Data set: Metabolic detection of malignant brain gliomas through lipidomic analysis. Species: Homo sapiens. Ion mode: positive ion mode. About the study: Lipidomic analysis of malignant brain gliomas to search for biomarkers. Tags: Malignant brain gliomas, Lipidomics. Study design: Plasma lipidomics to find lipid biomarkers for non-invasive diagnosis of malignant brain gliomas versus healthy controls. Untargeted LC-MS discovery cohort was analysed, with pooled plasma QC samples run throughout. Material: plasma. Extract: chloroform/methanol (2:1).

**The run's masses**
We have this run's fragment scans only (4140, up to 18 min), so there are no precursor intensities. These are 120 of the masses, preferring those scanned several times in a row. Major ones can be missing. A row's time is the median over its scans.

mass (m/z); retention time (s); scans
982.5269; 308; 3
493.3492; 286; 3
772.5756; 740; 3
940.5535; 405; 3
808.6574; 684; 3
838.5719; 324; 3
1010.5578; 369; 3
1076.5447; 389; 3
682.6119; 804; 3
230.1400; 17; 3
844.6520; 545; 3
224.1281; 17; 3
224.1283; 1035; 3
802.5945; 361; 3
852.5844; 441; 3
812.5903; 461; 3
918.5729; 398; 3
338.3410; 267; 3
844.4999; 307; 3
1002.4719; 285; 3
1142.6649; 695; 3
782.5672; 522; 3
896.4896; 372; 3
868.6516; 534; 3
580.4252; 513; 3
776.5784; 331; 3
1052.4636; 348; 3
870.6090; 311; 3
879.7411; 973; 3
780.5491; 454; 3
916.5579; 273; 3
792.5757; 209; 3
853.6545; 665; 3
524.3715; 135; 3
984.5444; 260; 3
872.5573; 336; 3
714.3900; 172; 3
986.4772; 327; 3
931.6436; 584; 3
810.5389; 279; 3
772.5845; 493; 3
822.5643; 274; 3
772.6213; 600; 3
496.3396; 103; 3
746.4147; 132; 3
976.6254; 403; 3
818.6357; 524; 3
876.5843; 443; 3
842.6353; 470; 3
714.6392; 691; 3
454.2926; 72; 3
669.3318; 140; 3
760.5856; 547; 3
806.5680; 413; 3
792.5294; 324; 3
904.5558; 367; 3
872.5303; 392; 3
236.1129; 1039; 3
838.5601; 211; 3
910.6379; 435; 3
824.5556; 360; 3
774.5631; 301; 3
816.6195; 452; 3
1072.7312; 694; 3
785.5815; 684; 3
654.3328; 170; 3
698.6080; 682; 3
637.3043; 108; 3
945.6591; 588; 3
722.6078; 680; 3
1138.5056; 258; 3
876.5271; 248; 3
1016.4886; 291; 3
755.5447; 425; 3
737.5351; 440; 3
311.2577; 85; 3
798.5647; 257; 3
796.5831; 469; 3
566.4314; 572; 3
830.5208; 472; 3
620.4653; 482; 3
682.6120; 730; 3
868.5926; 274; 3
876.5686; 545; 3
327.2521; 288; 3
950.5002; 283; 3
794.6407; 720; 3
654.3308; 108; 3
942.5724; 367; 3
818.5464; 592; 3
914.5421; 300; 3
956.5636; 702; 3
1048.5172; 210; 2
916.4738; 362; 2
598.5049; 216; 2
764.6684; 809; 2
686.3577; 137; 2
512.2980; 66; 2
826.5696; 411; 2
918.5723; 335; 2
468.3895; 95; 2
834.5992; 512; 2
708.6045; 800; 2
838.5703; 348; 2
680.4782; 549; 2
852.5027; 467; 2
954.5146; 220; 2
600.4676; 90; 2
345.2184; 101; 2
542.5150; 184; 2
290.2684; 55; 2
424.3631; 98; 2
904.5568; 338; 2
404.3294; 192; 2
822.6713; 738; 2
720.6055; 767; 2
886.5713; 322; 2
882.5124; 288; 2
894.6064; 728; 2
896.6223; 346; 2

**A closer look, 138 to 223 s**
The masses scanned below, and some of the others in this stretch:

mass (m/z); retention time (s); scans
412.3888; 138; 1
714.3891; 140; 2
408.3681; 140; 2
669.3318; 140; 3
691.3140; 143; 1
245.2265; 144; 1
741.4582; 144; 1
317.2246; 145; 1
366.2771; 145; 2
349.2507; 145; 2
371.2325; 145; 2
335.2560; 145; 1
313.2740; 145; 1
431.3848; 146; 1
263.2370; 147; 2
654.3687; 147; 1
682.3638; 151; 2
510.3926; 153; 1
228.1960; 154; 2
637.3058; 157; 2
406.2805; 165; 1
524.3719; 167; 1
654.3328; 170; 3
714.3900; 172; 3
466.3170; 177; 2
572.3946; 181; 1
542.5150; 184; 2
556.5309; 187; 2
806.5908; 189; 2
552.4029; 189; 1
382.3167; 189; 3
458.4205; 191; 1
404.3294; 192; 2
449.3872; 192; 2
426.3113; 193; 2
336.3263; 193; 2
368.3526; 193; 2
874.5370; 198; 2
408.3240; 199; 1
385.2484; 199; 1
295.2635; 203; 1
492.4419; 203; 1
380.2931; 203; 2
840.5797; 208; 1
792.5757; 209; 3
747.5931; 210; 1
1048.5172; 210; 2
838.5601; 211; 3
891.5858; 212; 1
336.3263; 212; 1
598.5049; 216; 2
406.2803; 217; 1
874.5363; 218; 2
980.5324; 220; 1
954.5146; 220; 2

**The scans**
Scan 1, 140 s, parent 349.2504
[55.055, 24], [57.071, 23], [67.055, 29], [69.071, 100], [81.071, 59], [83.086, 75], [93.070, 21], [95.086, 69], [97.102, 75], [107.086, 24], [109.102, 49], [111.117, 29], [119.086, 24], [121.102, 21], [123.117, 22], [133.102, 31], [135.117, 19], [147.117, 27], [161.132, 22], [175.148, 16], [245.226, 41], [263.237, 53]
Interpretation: Ion C19H38ClO3+, likely [M+H]+ of C19H37ClO3; structure open. Another ion of the same compound would help confirm this.
Fragment ions:
- 263.237 = C18H31O+
- 245.226 = C18H29+
- 175.148 = C13H19+
- 161.132 = C12H17+
- 147.117 = C11H15+
- 135.117 = C10H15+
- 133.102 = C10H13+
- 123.117 = C9H15+
- 121.102 = C9H13+
- 119.086 = C9H11+
- 111.117 = C8H15+
- 109.102 = C8H13+
- 107.086 = C8H11+
- 97.102 = C7H13+
- 95.086 = C7H11+
- 93.070 = C7H9+
- 83.086 = C6H11+
- 81.071 = C6H9+
- 69.071 = C5H9+
- 67.055 = C5H7+
- 57.071 = C4H9+
- 55.055 = C4H7+

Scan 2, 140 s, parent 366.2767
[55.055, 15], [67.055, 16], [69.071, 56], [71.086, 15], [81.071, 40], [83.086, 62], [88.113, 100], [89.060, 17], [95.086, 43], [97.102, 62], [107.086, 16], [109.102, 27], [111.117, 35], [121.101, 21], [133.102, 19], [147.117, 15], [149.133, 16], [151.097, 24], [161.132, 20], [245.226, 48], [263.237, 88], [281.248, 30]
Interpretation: Appears at about the same time as scan 1, and the two masses fit one molecule, C19H37ClO3, as [M+H]+ there and [M+NH4]+ here. The ion is then C19H41ClNO3+.
Fragment ions:
- 161.132 = C12H17+
- 149.133 = C11H17+
- 147.117 = C11H15+
- 133.102 = C10H13+
- 121.101 = C9H13+
- 111.117 = C8H15+
- 109.102 = C8H13+
- 107.086 = C8H11+
- 97.102 = C7H13+
- 95.086 = C7H11+
- 83.086 = C6H11+
- 81.071 = C6H9+
- 71.086 = C5H11+
- 69.071 = C5H9+
- 67.055 = C5H7+
- 55.055 = C4H7+

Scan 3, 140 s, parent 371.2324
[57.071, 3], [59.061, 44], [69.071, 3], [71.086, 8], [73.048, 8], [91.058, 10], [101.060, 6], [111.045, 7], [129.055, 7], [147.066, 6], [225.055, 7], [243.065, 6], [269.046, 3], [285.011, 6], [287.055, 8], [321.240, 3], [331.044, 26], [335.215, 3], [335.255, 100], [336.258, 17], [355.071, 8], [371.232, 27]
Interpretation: Elutes with scan 1, and the two masses fit one molecule, C19H37ClO3, as [M+H]+ there and [M+Na]+ here. So this ion is probably C19H37ClNaO3+.
Fragment ions:
- 371.232 = C19H37ClNaO3+ (precursor)
- 335.255 = C19H36NaO3+
- 101.060 = C5H9O2+
- 71.086 = C5H11+
Chance of each structure for C19H37ClO3 [M+Na]+:
- methyl 9-chloro-10-hydroxyoctadecanoate, CCCCCCCCC(O)C(Cl)CCCCCCCC(=O)OC (9%)
- methyl 10-chloro-9-hydroxyoctadecanoate, CCCCCCCCC(Cl)C(O)CCCCCCCC(=O)OC (8%)
- (3-chloro-2-hydroxypropyl) hexadecanoate, CCCCCCCCCCCCCCCC(=O)OCC(O)CCl (6%)
- methyl 11-chloro-12-hydroxyoctadecanoate, CCCCCCC(O)C(Cl)CCCCCCCCCC(=O)OC (5%)
- methyl 12-chloro-11-hydroxyoctadecanoate, CCCCCCC(Cl)C(O)CCCCCCCCCC(=O)OC (4%)
- not listed (68%)

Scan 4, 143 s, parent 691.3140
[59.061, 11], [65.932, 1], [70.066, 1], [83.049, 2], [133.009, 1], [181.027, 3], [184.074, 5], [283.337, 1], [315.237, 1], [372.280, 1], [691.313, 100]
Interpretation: By mass alone: 70.066 C4H8N+, 59.061 C2H7N2+. No formula scored well. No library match.

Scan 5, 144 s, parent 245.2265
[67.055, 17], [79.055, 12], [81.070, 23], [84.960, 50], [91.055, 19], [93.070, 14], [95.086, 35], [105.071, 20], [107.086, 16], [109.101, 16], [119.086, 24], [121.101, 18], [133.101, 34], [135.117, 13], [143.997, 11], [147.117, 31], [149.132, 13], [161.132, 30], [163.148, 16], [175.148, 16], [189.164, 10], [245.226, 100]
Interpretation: Ion formula C18H29+; adduct and structure open.
Fragment ions:
- 245.226 = C18H29+ (precursor)
- 189.164 = C14H21+
- 175.148 = C13H19+
- 163.148 = C12H19+
- 161.132 = C12H17+
- 149.132 = C11H17+
- 147.117 = C11H15+
- 135.117 = C10H15+
- 133.101 = C10H13+
- 121.101 = C9H13+
- 119.086 = C9H11+
- 109.101 = C8H13+
- 107.086 = C8H11+
- 105.071 = C8H9+
- 95.086 = C7H11+
- 93.070 = C7H9+
- 91.055 = C7H7+
- 81.070 = C6H9+
- 79.055 = C6H7+
- 67.055 = C5H7+
Chance of each structure for C18H30O [M+H-H2O]+:
- octadeca-7,9,12,15-tetraen-6-ol, CCC=CCC=CCC=CC=CC(O)CCCCC (44%)
- octadeca-3,6,10,12-tetraen-9-ol, CCC=CCC=CCC(O)C=CC=CCCCCC (6%)
- octadeca-4,6,9,12-tetraen-3-ol, CCCCCC=CCC=CCC=CC=CC(O)CC (4%)
- not listed (46%)

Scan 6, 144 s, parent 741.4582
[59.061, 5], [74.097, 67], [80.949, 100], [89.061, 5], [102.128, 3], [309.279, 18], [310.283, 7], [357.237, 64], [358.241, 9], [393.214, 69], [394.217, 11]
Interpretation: By mass alone: 89.061 C4H9O2+, 74.097 C4H12N+. No formula scored well. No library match.

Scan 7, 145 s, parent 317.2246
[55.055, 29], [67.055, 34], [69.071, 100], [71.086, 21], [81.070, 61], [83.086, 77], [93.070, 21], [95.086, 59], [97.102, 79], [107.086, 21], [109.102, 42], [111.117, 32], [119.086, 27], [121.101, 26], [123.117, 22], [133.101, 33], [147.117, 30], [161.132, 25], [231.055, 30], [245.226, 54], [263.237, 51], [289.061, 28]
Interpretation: By mass alone: 147.117 C11H15+, 133.101 C10H13+, 123.117 C9H15+, 121.101 C9H13+, 119.086 C9H11+, 111.117 C8H15+, 109.102 C8H13+, 107.086 C8H11+, 97.102 C7H13+, 95.086 C7H11+, 93.070 C7H9+, 83.086 C6H11+, 81.070 C6H9+, 71.086 C5H11+, 69.071 C5H9+, 67.055 C5H7+, 55.055 C4H7+. Ranked ion formulas (unconfirmed): C24H29+ 0.17. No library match.

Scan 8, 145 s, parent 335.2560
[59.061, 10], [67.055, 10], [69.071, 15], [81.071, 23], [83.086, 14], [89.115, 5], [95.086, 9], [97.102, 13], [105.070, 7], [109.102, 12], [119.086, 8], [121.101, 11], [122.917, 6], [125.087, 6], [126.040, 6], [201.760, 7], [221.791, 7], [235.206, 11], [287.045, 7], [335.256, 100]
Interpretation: Ion C19H36NaO3+, likely [M+Na]+ of C19H36O3; structure open. Likely class: Fatty Acyls. Another ion of the same compound would help confirm this.
Fragment ions:
- 335.256 = C19H36NaO3+ (precursor)
- 235.206 = C16H27O+
- 121.101 = C9H13+
- 119.086 = C9H11+
- 109.102 = C8H13+
- 105.070 = C8H9+
- 97.102 = C7H13+
- 95.086 = C7H11+
- 83.086 = C6H11+
- 81.071 = C6H9+
- 69.071 = C5H9+
- 67.055 = C5H7+

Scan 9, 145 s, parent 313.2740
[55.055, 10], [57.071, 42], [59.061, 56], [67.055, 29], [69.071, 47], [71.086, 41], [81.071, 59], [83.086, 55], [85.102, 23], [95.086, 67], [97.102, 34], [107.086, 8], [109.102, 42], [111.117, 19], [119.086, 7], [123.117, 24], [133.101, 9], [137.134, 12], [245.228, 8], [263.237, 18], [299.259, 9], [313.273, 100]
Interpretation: Appears at about the same time as scan 8, and together they fit one molecule, C19H36O3, as [M+Na]+ there and [M+H]+ here. So this ion is probably C19H37O3+.
Fragment ions:
- 313.273 = C19H37O3+ (precursor)
- 299.259 = C18H35O3+
- 263.237 = C18H31O+
- 245.228 = C18H29+
- 137.134 = C10H17+
- 133.101 = C10H13+
- 123.117 = C9H15+
- 119.086 = C9H11+
- 111.117 = C8H15+
- 109.102 = C8H13+
- 107.086 = C8H11+
- 97.102 = C7H13+
- 95.086 = C7H11+
- 85.102 = C6H13+
- 83.086 = C6H11+
- 81.071 = C6H9+
- 71.086 = C5H11+
- 69.071 = C5H9+
- 67.055 = C5H7+
- 57.071 = C4H9+
- 55.055 = C4H7+

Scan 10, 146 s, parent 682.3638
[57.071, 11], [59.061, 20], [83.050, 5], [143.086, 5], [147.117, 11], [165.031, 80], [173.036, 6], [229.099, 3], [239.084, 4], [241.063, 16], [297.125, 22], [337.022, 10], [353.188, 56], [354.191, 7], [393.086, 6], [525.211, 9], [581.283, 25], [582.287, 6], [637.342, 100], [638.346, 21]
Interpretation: Losses from the precursor: CH3NO to 637.342. By mass alone: 147.117 C11H15+, 59.061 C2H7N2+, 57.071 C4H9+. No formula scored well. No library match.

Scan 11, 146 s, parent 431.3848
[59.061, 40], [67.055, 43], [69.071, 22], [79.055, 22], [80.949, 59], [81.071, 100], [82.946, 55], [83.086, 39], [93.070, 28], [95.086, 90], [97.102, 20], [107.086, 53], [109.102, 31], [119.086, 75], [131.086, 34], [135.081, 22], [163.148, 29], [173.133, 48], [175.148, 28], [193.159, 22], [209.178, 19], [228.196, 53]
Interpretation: By mass alone: 131.086 C10H11+, 119.086 C9H11+, 109.102 C8H13+, 107.086 C8H11+, 97.102 C7H13+, 95.086 C7H11+, 93.070 C7H9+, 83.086 C6H11+, 81.071 C6H9+, 79.055 C6H7+, 69.071 C5H9+, 67.055 C5H7+, 59.061 C2H7N2+. Ranked ion formulas (unconfirmed): C24H51N2O4+ 0.31; C29H51O2+ 0.09. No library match.

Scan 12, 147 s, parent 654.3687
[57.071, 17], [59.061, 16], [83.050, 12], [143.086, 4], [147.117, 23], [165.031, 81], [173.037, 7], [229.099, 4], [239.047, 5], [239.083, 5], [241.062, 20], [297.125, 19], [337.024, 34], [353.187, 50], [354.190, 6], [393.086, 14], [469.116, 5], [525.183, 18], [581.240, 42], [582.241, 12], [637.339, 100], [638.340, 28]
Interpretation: By mass alone: 147.117 C11H15+, 59.061 C2H7N2+, 57.071 C4H9+. No formula scored well. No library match.

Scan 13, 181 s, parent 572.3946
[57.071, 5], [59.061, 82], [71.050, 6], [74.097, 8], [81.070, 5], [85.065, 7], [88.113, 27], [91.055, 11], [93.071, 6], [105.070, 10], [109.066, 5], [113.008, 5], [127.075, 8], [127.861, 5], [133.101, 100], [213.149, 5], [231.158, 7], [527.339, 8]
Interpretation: Tentative composition C34H54NO6+.
Fragment ions:
- 527.339 = C32H47O6+
- 231.158 = C12H23O4+
- 213.149 = C12H21O3+
- 133.101 = C10H13+
- 127.075 = C7H11O2+
- 109.066 = C7H9O+
- 105.070 = C8H9+
- 93.071 = C7H9+
- 91.055 = C7H7+
- 85.065 = C5H9O+
- 81.070 = C6H9+
- 71.050 = C4H7O+
- 57.071 = C4H9+

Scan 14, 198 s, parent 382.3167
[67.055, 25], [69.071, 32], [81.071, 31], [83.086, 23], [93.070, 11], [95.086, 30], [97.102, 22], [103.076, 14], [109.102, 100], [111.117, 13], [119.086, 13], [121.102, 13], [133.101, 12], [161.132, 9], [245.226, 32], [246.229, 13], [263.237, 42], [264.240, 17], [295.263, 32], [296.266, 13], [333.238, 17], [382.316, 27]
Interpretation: By mass alone: 161.132 C12H17+, 133.101 C10H13+, 121.102 C9H13+, 119.086 C9H11+, 111.117 C8H15+, 109.102 C8H13+, 97.102 C7H13+, 95.086 C7H11+, 93.070 C7H9+, 83.086 C6H11+, 81.071 C6H9+, 69.071 C5H9+, 67.055 C5H7+. No formula scored well. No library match.

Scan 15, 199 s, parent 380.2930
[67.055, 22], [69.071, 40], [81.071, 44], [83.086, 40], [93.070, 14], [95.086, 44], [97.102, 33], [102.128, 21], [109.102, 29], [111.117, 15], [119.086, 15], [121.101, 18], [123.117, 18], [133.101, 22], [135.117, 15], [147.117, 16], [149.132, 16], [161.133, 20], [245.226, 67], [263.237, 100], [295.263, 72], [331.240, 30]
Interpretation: By mass alone: 161.133 C12H17+, 149.132 C11H17+, 147.117 C11H15+, 135.117 C10H15+, 133.101 C10H13+, 123.117 C9H15+, 121.101 C9H13+, 119.086 C9H11+, 111.117 C8H15+, 109.102 C8H13+, 102.128 C6H16N+, 97.102 C7H13+, 95.086 C7H11+, 93.070 C7H9+, 83.086 C6H11+, 81.071 C6H9+, 69.071 C5H9+, 67.055 C5H7+. Ranked ion formulas (unconfirmed): C19H43NO4P+ 0.33. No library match.

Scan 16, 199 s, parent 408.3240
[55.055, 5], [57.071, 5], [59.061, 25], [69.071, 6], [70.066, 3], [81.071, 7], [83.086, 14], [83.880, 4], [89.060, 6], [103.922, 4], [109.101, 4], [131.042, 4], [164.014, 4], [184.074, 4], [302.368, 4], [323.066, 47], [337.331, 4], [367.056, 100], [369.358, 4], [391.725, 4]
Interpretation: By mass alone: 89.060 C4H9O2+, 83.086 C6H11+, 81.071 C6H9+, 69.071 C5H9+, 59.061 C2H7N2+. No formula scored well. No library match.

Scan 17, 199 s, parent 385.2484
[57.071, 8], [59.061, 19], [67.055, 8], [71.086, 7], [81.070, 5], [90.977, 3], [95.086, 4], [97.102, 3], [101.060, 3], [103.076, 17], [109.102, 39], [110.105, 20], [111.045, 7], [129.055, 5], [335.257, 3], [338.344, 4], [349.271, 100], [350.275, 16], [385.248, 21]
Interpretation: Losses from the precursor: HCl to 349.271. By mass alone: 109.102 C8H13+, 71.086 C5H11+, 67.055 C5H7+, 59.061 C2H7N2+, 57.071 C4H9+. No formula scored well. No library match.

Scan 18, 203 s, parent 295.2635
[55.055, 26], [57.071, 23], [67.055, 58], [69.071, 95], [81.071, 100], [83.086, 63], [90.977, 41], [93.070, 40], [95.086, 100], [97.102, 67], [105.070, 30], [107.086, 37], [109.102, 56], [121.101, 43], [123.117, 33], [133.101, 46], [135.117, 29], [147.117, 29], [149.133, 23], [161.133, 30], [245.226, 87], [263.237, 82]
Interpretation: Ion formula C19H35O2+; adduct and structure open.
Fragment ions:
- 263.237 = C18H31O+
- 245.226 = C18H29+
- 161.133 = C12H17+
- 149.133 = C11H17+
- 147.117 = C11H15+
- 135.117 = C10H15+
- 133.101 = C10H13+
- 123.117 = C9H15+
- 121.101 = C9H13+
- 109.102 = C8H13+
- 107.086 = C8H11+
- 105.070 = C8H9+
- 97.102 = C7H13+
- 95.086 = C7H11+
- 93.070 = C7H9+
- 83.086 = C6H11+
- 81.071 = C6H9+
- 69.071 = C5H9+
- 67.055 = C5H7+
- 57.071 = C4H9+
- 55.055 = C4H7+

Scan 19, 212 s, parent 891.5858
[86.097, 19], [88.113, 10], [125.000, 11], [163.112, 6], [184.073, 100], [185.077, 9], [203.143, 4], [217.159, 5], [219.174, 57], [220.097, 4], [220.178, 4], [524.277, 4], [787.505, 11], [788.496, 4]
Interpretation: By mass alone: 88.113 C5H14N+, 86.097 C5H12N+. No formula scored well. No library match.

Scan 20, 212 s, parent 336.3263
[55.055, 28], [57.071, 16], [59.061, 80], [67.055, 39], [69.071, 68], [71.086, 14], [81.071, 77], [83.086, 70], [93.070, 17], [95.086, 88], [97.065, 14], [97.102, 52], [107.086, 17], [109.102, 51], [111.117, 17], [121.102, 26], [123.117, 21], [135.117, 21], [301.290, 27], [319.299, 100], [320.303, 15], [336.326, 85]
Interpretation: Ion C22H42NO+, likely [M+H]+ of C22H41NO; structure open. A better scan would help confirm this.
Fragment ions:
- 336.326 = C22H42NO+ (precursor)
- 319.299 = C22H39O+
- 301.290 = C22H37+
- 135.117 = C10H15+
- 123.117 = C9H15+
- 121.102 = C9H13+
- 111.117 = C8H15+
- 109.102 = C8H13+
- 107.086 = C8H11+
- 97.102 = C7H13+
- 97.065 = C6H9O+
- 95.086 = C7H11+
- 93.070 = C7H9+
- 83.086 = C6H11+
- 81.071 = C6H9+
- 71.086 = C5H11+
- 69.071 = C5H9+
- 67.055 = C5H7+
- 57.071 = C4H9+
- 55.055 = C4H7+

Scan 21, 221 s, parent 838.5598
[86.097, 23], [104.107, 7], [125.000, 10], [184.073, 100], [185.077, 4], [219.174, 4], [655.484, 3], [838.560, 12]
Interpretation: By mass alone: 104.107 C5H14NO+, 86.097 C5H12N+. No formula scored well. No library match.

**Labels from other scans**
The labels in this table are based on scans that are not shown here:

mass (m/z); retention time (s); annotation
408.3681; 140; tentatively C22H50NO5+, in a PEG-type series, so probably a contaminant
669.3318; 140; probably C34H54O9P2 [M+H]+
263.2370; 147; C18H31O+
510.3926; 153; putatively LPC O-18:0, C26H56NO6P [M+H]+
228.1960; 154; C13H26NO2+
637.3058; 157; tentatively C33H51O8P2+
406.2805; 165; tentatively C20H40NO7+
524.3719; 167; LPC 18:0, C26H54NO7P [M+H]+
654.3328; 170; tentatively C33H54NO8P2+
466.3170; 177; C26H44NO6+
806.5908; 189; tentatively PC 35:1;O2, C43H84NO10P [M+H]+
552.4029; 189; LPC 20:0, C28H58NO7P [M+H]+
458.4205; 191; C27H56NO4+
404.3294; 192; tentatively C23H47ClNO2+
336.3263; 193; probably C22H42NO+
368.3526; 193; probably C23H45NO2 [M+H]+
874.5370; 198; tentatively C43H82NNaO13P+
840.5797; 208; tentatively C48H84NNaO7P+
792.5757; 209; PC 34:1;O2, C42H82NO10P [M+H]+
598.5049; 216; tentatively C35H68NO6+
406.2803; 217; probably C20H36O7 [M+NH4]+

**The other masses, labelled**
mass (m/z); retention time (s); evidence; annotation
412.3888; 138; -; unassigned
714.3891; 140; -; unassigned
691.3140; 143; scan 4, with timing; probably [M+Na]+ of the molecule that gives 669.3318 (C34H54O9P2)
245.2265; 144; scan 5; C18H29+
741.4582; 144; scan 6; unassigned
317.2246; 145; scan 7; unassigned
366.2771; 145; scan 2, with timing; probably [M+NH4]+ of the molecule that gives 349.2507 (C19H37ClO3)
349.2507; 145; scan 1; probably C19H37ClO3 [M+H]+
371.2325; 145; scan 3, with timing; probably [M+Na]+ of the molecule that gives 349.2507 (C19H37ClO3)
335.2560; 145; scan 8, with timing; probably [M+Na]+ of the molecule that gives 313.2740 (C19H36O3)
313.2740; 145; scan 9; probably C19H36O3 [M+H]+
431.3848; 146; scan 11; unassigned
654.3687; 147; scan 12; unassigned
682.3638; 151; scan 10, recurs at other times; unassigned (perhaps background, or a peak's tail)
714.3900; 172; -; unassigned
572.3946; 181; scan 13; tentatively C34H54NO6+
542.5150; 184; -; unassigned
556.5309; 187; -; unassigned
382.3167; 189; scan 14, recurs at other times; unassigned (perhaps background, or a peak's tail)
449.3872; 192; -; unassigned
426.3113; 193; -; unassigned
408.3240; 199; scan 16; unassigned
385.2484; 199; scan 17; unassigned
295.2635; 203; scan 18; C19H35O2+
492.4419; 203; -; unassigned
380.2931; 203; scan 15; unassigned
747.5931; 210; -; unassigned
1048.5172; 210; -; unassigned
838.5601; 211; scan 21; unassigned
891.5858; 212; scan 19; unassigned
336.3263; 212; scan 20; probably C22H41NO [M+H]+
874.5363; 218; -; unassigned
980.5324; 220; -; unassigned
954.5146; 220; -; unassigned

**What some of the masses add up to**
- At 140 s, 2 masses probably come from one molecule, C34H54O9P2: 669.3318 [M+H]+ and 691.3140 [M+Na]+.
- At 145 s, 3 masses probably come from one molecule, C19H37ClO3: 349.2507 [M+H]+, 371.2325 [M+Na]+ and 366.2771 [M+NH4]+.
- At 145 s, 2 masses probably come from one molecule, C19H36O3: 313.2740 [M+H]+ and 335.2560 [M+Na]+.